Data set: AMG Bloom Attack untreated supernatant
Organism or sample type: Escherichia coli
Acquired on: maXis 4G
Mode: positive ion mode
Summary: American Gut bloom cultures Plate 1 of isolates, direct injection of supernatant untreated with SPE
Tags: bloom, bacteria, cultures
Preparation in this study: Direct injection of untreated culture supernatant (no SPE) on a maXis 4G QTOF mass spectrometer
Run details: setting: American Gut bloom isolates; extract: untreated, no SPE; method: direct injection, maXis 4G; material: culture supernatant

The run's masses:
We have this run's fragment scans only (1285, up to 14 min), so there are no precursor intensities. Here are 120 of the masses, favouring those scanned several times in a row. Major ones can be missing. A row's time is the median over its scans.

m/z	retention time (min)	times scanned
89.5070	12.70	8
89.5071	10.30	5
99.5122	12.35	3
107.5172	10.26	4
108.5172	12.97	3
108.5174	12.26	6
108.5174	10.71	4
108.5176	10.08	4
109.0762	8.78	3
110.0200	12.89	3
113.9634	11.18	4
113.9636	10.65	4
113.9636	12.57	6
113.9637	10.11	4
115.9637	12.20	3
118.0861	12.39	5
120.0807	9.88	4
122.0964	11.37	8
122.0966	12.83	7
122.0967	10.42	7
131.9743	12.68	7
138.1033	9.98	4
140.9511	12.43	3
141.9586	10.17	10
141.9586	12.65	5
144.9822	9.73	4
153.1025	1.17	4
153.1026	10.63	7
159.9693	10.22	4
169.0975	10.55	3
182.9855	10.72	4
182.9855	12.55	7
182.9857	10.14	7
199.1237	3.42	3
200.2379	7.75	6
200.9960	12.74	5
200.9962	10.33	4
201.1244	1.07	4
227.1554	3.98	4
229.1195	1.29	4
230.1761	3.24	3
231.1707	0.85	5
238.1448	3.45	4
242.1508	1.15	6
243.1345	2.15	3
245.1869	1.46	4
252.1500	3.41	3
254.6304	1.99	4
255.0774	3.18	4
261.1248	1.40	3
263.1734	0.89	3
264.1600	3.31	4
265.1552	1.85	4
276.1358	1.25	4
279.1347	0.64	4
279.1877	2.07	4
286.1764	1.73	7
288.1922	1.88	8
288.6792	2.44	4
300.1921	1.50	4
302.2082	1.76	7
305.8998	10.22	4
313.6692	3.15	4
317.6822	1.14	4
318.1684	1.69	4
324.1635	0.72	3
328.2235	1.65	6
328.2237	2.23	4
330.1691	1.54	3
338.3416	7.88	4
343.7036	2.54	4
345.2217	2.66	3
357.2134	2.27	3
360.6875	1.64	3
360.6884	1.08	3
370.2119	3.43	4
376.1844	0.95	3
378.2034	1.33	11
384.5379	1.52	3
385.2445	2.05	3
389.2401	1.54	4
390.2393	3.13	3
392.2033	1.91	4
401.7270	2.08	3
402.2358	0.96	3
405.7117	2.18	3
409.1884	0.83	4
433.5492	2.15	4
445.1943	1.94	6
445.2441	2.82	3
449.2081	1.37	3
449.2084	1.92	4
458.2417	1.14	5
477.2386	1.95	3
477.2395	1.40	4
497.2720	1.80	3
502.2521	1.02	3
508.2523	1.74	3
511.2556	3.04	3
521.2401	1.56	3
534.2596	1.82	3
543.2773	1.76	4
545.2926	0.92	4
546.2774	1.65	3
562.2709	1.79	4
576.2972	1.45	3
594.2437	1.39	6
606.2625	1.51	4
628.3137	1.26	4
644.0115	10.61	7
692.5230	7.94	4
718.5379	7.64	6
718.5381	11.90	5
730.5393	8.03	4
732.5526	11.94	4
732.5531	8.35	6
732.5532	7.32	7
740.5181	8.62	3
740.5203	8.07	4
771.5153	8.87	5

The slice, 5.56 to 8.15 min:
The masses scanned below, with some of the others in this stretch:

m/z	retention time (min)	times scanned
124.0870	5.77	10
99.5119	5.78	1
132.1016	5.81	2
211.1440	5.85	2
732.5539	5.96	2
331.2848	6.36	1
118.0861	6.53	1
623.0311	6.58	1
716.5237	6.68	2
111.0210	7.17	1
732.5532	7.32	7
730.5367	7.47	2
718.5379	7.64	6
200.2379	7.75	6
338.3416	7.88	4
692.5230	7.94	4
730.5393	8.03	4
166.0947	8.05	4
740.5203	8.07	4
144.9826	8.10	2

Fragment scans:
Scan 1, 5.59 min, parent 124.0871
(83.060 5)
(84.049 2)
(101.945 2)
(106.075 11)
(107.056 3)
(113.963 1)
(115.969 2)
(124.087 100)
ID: Composition C6H10N3+; not identified further. This scan alone may not settle the call.

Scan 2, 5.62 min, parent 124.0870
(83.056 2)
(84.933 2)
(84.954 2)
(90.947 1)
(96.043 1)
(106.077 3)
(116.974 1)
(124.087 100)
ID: Tentative composition C6H10N3+. This scan alone may not settle the call.

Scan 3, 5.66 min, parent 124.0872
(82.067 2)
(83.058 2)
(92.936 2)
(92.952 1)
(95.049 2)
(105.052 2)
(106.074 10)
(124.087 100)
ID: Composition C6H10N3+; not identified further. This scan alone may not settle the call.

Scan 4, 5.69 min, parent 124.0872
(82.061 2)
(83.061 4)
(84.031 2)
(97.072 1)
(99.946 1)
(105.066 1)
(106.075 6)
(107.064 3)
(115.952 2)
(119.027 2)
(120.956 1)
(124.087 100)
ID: Composition C6H10N3+; not identified further.

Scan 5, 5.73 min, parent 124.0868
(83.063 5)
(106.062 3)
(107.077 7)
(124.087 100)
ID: Tentative composition C6H10N3+.

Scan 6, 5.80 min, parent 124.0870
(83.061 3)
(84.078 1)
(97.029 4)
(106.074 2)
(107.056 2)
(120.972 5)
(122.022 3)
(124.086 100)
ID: Composition C6H10N3+; not identified further.

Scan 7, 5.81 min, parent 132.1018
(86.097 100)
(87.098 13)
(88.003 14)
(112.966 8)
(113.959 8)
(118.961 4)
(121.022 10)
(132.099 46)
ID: [M+H]+ of C6H13NO2; a weak lead is Leucine, CC(C)CC(N)C(=O)O or something close to it. (p = 0.57). Class: Carboxylic acids and derivatives. This scan alone may not settle the call.
Assigned peaks:
- 86.097: C5H12N+ (CH2O2 lost)

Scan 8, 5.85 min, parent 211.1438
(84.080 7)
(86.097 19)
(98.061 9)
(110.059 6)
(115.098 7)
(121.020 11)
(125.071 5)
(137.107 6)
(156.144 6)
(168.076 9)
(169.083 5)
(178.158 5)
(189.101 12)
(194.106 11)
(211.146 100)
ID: Tentative composition C11H19N2O2+.

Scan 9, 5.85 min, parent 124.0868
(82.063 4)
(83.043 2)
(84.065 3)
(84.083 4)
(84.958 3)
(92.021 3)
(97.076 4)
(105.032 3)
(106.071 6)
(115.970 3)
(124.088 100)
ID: Composition C6H10N3+; not identified further. This scan alone may not settle the call.

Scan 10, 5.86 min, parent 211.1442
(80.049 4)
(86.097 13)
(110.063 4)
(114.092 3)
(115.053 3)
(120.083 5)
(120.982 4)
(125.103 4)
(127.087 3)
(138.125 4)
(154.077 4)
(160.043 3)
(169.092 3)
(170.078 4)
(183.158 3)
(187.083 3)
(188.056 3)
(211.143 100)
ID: Ion C11H19N2O2+, likely [M+H]+ of C11H18N2O2; structure open.

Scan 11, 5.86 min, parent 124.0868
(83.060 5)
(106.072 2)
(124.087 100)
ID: Composition C6H10N3+; not identified further. This scan alone may not settle the call. (p = 0.97).
Assigned peaks:
- 83.060: C4H7N2+ (C2H3N lost)
- 124.087: precursor

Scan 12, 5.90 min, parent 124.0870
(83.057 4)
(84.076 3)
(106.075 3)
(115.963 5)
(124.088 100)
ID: Tentative composition C6H10N3+.

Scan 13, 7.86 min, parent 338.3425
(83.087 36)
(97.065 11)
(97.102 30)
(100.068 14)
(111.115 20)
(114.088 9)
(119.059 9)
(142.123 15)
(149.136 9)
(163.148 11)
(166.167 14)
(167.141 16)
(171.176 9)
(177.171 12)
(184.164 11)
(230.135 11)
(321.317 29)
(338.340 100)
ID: Composition C22H44NO+; not identified further.

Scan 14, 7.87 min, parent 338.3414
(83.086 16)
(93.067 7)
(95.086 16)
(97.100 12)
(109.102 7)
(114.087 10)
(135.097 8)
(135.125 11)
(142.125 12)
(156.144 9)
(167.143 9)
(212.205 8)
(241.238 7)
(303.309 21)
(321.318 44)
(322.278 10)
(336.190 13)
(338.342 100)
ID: Tentative composition C22H44NO+.

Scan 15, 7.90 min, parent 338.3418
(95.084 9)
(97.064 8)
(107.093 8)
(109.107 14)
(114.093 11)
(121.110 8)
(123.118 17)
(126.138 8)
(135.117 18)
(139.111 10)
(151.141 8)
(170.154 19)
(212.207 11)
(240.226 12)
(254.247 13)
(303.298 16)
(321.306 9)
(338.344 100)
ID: Tentative composition C22H44NO+.

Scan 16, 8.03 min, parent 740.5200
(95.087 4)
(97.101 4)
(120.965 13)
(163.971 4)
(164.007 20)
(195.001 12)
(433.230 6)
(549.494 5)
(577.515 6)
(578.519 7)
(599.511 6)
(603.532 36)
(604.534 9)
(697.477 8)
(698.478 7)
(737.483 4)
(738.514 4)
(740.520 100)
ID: Ion C39H76NNaO8P+, likely [M+Na]+ of C39H76NO8P; structure open. (p = 0.75). Class: Glycerophospholipids.
Assigned peaks:
- 95.087: C7H11+
- 97.101: C7H13+
- 164.007: C2H8NNaO4P+
- 433.230: C19H39NaO7P+
- 549.494: C38H63NO+•
- 577.515: C35H70NaO4+ (C4H6NO4P lost)
- 599.511: C34H73NaO4P+ (C5H3NO4 lost)
- 603.532: C37H72NaO4+ (C2H4NO4P lost)
- 697.477: C37H71NaO8P+ (C2H5N lost)
- 698.478: C36H70NNaO8P+ (C3H6 lost)

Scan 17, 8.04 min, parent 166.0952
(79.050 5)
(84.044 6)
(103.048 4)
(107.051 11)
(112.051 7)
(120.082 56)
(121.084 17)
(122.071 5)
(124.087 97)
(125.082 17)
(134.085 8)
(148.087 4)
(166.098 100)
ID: By mass alone: 122.071 C6H8N3+.

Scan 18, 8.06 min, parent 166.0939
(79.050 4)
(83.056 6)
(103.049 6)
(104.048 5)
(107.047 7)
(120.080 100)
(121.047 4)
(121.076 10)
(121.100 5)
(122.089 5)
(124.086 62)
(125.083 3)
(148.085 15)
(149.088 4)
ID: By mass alone: 124.086 C6H10N3+.

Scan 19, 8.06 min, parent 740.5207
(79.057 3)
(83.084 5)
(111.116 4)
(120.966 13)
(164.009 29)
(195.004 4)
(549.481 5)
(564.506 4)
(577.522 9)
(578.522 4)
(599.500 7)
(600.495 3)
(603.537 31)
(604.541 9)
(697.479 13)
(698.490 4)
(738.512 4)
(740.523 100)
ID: Tentatively the lipid PE 34:1 (C39H76NO8P, [M+Na]+). This scan alone may not settle the call. (p = 0.61).
Assigned peaks:
- 164.009: C2H8NNaO4P+
- 195.004: C3H9NaO6P+
- 577.522: C37H69O4+ (C2H7NNaO4P lost)
- 599.500: C37H68NaO4+ (C2H8NO4P lost)
- 697.479: C37H71NaO8P+ (C2H5N lost)
- 740.523: precursor

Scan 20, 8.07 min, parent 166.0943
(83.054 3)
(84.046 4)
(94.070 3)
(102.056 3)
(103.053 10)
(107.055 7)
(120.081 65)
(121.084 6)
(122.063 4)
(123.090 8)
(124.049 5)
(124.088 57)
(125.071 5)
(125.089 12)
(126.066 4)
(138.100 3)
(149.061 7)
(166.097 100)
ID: No confident match or formula.

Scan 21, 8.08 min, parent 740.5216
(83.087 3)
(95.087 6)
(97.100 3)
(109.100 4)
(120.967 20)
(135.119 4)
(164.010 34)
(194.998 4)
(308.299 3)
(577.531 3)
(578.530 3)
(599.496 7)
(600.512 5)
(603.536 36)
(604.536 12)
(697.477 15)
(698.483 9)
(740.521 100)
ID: Ion C39H76NNaO8P+, likely [M+Na]+ of C39H76NO8P; structure open. This scan alone may not settle the call. (p = 0.70).
Assigned peaks:
- 83.087: C6H11+
- 109.100: C8H13+
- 577.531: C34H74O4P+ (C5H2NNaO4 lost)
- 697.477: C37H71NaO8P+ (C2H5N lost)
- 740.521: precursor

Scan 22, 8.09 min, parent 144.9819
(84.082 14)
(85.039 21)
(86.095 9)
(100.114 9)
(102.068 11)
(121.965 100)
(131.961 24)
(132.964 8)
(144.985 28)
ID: Reads as inorganic or metal-containing ion. This scan alone may not settle the call. (p = 0.56)

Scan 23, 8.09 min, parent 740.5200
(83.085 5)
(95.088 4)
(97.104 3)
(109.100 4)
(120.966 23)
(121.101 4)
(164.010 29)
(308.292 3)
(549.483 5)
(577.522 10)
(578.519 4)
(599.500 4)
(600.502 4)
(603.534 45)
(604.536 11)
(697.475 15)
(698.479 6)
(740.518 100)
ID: Ion C39H76NNaO8P+, likely [M+Na]+ of C39H76NO8P; structure open. This scan alone may not settle the call. (p = 0.70).
Assigned peaks:
- 83.085: C6H11+
- 121.101: C9H13+
- 308.292: C18H39NNaO+
- 577.522: C37H69O4+ (C2H7NNaO4P lost)
- 599.500: C37H68NaO4+ (C2H8NO4P lost)
- 600.502: C38H66NO4+
- 603.534: C37H72NaO4+ (C2H4NO4P lost)
- 697.475: C37H71NaO8P+ (C2H5N lost)
- 740.518: precursor

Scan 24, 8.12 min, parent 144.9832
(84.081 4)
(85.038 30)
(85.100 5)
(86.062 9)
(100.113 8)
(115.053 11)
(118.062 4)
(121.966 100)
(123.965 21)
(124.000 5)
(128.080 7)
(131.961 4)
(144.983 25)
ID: Reads as inorganic or metal-containing ion. (p = 0.80)

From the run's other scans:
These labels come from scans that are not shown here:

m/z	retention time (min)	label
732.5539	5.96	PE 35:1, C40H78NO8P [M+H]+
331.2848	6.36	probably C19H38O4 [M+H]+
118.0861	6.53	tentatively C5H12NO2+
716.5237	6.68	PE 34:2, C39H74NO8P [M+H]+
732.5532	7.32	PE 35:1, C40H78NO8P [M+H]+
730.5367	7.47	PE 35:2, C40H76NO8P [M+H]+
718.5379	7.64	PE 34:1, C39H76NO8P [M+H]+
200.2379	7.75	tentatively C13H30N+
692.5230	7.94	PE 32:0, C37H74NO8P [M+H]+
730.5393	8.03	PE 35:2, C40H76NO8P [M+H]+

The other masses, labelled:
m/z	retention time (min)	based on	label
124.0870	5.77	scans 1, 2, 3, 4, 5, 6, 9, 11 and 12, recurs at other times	probably C6H10N3+ (perhaps background, or a peak's tail)
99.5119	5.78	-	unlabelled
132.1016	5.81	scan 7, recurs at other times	tentatively Leucine or an isomer, C6H13NO2 [M+H]+ (perhaps background, or a peak's tail)
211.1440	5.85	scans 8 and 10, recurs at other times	probably C11H18N2O2 [M+H]+ (perhaps background, or a peak's tail)
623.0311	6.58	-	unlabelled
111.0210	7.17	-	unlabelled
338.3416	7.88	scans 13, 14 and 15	probably C22H44NO+
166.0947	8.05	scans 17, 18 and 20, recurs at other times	unlabelled (perhaps background, or a peak's tail)
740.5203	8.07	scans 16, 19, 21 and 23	tentatively PE 34:1, C39H76NO8P [M+Na]+
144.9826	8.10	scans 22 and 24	probably an inorganic or metal-containing ion